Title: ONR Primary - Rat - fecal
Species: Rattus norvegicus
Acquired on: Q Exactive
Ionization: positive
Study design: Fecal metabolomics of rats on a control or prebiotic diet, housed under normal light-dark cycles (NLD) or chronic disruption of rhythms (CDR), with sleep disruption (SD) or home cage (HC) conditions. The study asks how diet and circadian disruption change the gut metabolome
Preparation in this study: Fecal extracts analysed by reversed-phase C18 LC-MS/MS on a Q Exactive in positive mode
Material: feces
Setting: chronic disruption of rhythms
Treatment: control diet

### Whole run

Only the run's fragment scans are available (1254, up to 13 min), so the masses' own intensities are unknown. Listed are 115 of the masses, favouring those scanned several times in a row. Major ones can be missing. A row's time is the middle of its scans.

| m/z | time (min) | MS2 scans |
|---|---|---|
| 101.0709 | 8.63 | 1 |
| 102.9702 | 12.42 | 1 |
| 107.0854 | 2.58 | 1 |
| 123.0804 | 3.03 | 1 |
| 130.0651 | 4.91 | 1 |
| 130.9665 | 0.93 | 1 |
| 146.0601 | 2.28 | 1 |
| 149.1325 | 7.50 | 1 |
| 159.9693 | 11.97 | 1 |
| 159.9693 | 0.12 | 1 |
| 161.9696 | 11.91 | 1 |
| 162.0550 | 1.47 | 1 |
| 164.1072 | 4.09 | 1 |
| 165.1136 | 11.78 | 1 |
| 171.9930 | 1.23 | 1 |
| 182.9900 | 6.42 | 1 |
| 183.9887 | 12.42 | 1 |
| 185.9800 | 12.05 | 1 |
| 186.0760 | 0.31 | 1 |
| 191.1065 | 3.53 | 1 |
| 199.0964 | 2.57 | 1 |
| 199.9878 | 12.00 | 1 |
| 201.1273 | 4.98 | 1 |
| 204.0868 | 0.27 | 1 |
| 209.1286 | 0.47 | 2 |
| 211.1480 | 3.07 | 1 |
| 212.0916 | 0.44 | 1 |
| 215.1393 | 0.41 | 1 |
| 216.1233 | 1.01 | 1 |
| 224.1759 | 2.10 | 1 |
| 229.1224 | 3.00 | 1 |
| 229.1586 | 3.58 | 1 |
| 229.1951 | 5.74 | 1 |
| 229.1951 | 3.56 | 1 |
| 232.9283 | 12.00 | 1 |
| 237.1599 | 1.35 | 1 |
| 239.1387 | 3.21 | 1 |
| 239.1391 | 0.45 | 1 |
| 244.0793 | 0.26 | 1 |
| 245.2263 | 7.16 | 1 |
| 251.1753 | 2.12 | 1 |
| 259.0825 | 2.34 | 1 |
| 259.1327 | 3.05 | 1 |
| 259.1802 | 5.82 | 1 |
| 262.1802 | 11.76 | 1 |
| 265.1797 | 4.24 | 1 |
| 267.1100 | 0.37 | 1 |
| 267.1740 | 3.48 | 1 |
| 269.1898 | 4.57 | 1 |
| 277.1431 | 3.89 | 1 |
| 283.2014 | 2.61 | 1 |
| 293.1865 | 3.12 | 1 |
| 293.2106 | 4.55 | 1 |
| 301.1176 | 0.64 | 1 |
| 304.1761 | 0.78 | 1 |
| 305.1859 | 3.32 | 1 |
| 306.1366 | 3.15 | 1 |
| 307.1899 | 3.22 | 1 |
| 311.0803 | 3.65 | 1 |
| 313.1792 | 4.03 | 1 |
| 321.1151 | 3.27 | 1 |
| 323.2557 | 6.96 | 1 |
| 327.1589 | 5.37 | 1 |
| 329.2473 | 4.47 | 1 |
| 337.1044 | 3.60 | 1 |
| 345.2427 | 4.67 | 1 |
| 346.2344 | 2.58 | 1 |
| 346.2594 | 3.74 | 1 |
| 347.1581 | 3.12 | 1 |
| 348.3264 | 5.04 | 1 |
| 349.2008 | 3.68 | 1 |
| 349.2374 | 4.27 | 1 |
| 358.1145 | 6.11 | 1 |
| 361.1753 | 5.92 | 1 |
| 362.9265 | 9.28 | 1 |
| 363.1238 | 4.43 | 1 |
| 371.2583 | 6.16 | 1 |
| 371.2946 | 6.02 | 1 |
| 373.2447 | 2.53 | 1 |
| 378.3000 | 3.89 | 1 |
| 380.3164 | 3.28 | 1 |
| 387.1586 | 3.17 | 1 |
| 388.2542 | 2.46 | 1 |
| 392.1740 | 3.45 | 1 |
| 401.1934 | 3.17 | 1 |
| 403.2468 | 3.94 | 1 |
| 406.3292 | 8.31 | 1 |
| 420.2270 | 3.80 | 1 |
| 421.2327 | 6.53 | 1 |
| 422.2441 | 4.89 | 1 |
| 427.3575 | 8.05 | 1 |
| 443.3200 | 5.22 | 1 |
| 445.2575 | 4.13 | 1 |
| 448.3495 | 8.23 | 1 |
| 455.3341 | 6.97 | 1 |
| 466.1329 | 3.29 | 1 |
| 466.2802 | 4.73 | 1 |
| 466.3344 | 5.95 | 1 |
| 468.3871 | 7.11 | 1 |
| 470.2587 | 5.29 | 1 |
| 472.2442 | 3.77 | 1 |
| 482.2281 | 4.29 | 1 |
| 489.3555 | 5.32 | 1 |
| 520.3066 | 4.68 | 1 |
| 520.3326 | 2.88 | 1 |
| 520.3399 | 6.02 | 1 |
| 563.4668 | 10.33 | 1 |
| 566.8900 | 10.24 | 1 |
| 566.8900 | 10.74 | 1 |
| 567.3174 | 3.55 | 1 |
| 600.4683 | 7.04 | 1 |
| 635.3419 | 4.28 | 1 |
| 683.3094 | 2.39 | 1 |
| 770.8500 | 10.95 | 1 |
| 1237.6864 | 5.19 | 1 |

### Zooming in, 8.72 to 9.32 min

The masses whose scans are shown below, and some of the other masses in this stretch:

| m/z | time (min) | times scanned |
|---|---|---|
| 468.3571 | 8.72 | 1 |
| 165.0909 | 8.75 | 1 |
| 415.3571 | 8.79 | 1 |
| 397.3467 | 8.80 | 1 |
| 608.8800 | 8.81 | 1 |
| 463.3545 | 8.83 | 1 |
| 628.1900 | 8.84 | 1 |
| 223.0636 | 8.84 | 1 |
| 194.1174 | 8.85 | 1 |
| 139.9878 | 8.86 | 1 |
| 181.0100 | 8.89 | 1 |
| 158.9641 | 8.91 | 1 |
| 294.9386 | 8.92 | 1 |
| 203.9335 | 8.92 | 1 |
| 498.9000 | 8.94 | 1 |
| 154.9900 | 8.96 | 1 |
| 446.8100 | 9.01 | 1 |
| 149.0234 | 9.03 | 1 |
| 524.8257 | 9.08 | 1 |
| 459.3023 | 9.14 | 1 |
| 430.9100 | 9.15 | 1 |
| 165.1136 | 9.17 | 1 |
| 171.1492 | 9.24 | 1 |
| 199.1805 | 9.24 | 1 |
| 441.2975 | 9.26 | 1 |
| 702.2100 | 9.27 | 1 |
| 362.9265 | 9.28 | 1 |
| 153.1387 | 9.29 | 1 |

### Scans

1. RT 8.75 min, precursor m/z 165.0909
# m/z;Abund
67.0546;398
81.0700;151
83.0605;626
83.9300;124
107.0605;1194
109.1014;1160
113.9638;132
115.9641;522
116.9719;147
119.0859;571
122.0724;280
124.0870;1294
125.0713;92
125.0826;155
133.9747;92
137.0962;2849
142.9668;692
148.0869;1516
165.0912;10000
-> [M+H]+ of C10H12O2; best candidate, uncertain: Duroquinone, CC1=C(C)C(=O)C(C)=C(C)C1=O.

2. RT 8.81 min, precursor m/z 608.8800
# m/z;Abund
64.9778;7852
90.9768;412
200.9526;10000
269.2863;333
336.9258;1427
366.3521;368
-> Likely inorganic or metal-containing ion. (p = 0.80)

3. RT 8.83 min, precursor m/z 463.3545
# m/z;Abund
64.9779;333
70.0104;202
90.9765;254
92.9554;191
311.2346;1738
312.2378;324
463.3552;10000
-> Ranked ion formulas (unconfirmed): C27H47N2O4+ 0.08.

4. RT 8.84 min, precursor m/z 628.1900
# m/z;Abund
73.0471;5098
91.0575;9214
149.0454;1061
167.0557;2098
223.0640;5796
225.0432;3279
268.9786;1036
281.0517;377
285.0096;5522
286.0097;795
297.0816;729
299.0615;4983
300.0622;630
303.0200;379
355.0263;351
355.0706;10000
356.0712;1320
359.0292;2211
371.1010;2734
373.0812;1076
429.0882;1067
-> Likely siloxane background ion. (p = 0.95)

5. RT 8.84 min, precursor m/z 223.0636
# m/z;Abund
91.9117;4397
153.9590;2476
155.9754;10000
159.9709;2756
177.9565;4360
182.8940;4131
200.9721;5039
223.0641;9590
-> Likely inorganic or metal-containing ion. (p = 0.80)

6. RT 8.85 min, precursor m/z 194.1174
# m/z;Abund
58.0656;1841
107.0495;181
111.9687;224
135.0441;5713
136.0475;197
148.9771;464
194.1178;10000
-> Tentatively (4-carboxyphenyl)methyl-trimethylazanium, C[N+](C)(C)Cc1ccc(C(=O)O)cc1 or a related isomer (C11H16NO2, [M]+). (p = 0.52).
Fragment ions:
  58.0656: C3H8N+ (loss of C8H8O2)
  135.0441: C8H7O2+ (loss of C3H9N)
  194.1178: C11H16NO2+ precursor
Structure candidates for C11H16NO2 [M]+, most likely first:
  (4-carboxyphenyl)methyl-trimethylazanium, C[N+](C)(C)Cc1ccc(C(=O)O)cc1 35%
  (3-carboxyphenyl)methyl-trimethylazanium, C[N+](C)(C)Cc1cccc(C(=O)O)c1 6%
  something else 59%

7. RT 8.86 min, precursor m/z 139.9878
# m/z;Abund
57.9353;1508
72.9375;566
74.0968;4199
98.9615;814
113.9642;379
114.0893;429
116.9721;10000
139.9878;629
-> Likely inorganic or metal-containing ion. This scan alone may not settle the call. (p = 0.78)

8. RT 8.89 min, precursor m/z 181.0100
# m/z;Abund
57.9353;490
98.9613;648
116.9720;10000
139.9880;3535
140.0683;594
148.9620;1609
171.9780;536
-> Likely inorganic or metal-containing ion. (p = 0.80)

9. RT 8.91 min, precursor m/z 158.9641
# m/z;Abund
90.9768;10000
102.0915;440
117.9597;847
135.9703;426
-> Likely salt cluster ion. (p = 0.80)

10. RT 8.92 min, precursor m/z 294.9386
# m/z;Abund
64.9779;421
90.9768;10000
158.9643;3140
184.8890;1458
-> Likely salt cluster ion. (p = 0.80)

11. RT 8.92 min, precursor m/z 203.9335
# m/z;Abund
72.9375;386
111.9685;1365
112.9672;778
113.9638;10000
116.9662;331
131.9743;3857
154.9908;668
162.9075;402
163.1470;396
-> Likely inorganic or metal-containing ion. (p = 0.80)

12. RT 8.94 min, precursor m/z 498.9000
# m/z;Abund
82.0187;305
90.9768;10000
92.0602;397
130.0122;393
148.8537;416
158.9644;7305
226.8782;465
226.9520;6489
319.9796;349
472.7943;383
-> Likely salt cluster ion. (p = 0.96)

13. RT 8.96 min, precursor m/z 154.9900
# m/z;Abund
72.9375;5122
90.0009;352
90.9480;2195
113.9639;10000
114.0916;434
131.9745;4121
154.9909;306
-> Likely inorganic or metal-containing ion. (p = 0.80)

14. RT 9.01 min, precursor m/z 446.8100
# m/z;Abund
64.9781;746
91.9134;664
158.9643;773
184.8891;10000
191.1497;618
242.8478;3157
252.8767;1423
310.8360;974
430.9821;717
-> Likely inorganic or metal-containing ion. (p = 0.80)

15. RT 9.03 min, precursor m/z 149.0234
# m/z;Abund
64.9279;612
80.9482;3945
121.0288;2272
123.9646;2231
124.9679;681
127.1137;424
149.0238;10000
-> The ion is C8H5O3+.

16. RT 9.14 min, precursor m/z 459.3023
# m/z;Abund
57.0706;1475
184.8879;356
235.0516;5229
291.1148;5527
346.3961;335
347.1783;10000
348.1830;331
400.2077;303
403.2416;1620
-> C28H44O3P+; most likely C28H43O3P as [M+H]+. No structure assigned. (p = 0.89). Class: Benzene and substituted derivatives.
Fragment ions:
  57.0706: C4H9+
  235.0516: C12H12O3P+
  291.1148: C16H20O3P+ (loss of C12H24)
  347.1783: C20H28O3P+ (loss of C8H16)
  403.2416: C24H36O3P+ (loss of C4H8)
Structure candidates for C28H43O3P [M+H]+, most likely first:
  bis(2,4-ditert-butylphenyl) hydrogen phosphite, CC(C)(C)c1ccc(OP(O)Oc2ccc(C(C)(C)C)cc2C(C)(C)C)c(C(C)(C)C)c1 49%
  bis(3,5-ditert-butylphenyl) hydrogen phosphite, CC(C)(C)c1cc(OP(O)Oc2cc(C(C)(C)C)cc(C(C)(C)C)c2)cc(C(C)(C)C)c1 3%
  bis(3,4-ditert-butylphenyl) hydrogen phosphite, CC(C)(C)c1ccc(OP(O)Oc2ccc(C(C)(C)C)c(C(C)(C)C)c2)cc1C(C)(C)C 3%
  something else 45%

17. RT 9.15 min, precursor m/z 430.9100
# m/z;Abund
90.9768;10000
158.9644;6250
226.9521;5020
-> Likely salt cluster ion. (p = 0.80)

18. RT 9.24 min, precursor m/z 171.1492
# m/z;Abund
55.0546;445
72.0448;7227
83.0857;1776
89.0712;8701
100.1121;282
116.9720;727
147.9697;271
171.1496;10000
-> [M+H]+ of C9H18N2O; best candidate, uncertain: 3-Cyclohexyl-1,1-dimethylurea, CN(C)C(=O)NC1CCCCC1. (p = 0.58).
Fragment ions:
  55.0546: C4H7+ (loss of C5H12N2O)
  72.0448: C3H6NO+ (loss of C6H13N)
  83.0857: C6H11+ (loss of C3H8N2O)
  89.0712: C3H9N2O+ (loss of C6H10)
  171.1496: C9H19N2O+ precursor
Structure candidates for C9H18N2O [M+H]+, most likely first:
  3-Cyclohexyl-1,1-dimethylurea, CN(C)C(=O)NC1CCCCC1 58%
  something else 42%

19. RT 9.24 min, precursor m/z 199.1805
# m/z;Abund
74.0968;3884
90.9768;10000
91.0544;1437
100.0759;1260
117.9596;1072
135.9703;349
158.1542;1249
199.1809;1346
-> Ion formula probably C11H23N2O+. Some main peaks are unassigned, so the spectrum may be mixed.

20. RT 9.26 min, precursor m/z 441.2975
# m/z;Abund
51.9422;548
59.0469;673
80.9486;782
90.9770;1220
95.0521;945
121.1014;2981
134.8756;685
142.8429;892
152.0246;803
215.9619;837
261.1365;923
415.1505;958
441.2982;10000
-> Tentatively Maxacalcitol, C=C1C(=CC=C2CCCC3(C)C2CCC3C(C)OCCC(C)(C)O)CC(O)CC1O or a related isomer (C26H42O4, [M+Na]+).

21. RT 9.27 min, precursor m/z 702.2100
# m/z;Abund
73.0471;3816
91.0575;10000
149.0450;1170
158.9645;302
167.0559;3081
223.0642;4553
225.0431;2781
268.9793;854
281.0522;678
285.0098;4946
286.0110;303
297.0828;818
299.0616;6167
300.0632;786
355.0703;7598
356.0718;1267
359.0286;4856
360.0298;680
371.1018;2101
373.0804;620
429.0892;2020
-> Likely siloxane background ion. (p = 0.95)

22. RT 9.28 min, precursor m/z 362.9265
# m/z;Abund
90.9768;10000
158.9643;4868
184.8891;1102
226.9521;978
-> Likely salt cluster ion. (p = 0.80)

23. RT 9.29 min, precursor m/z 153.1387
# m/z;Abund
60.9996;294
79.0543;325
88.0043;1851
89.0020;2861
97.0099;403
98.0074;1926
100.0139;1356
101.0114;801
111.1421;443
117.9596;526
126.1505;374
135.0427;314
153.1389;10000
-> The ion is C9H17N2+. Another ion of the same compound would help confirm this.

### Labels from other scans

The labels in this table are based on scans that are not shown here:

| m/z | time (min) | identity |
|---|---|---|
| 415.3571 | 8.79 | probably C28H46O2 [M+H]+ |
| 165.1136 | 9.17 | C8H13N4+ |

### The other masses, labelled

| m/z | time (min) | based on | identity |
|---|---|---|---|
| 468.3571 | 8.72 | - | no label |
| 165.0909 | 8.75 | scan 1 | tentatively Duroquinone, C10H12O2 [M+H]+ |
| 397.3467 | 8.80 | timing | probably [M+H-H2O]+ of the molecule that gives 415.3571 (C28H46O2) |
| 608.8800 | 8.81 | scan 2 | probably an inorganic or metal-containing ion |
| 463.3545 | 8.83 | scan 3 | no label |
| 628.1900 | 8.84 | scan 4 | probably a siloxane background ion |
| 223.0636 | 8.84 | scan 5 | probably an inorganic or metal-containing ion |
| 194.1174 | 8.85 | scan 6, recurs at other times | tentatively (4-carboxyphenyl)methyl-trimethylazanium or an isomer, C11H16NO2 [M]+, usually a lab contaminant (perhaps background, or a peak's tail) |
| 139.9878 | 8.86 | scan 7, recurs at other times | probably an inorganic or metal-containing ion (perhaps background, or a peak's tail) |
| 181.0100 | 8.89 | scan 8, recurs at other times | probably an inorganic or metal-containing ion (perhaps background, or a peak's tail) |
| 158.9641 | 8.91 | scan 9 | probably a salt cluster ion |
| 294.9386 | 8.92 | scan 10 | probably a salt cluster ion |
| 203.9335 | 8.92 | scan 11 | probably an inorganic or metal-containing ion |
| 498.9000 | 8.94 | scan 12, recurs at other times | probably a salt cluster ion (perhaps background, or a peak's tail) |
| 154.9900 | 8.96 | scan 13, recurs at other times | probably an inorganic or metal-containing ion (perhaps background, or a peak's tail) |
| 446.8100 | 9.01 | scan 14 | probably an inorganic or metal-containing ion |
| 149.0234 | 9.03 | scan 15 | probably C8H5O3+ |
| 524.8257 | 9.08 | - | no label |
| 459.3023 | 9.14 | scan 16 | probably C28H43O3P [M+H]+ |
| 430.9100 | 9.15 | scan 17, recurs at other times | probably a salt cluster ion (perhaps background, or a peak's tail) |
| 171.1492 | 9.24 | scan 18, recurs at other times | tentatively 3-Cyclohexyl-1,1-dimethylurea, C9H18N2O [M+H]+ (perhaps background, or a peak's tail) |
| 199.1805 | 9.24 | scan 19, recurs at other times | tentatively C11H23N2O+ (the spectrum may be mixed) (perhaps background, or a peak's tail) |
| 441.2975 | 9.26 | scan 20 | tentatively Maxacalcitol or an isomer, C26H42O4 [M+Na]+ |
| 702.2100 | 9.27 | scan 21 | probably a siloxane background ion |
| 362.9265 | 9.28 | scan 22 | probably a salt cluster ion |
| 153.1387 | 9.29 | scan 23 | probably C9H17N2+ |

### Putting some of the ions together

- At 8.79 min, 2 masses probably come from one molecule, C28H46O2: 415.3571 [M+H]+ and 397.3467 [M+H-H2O]+.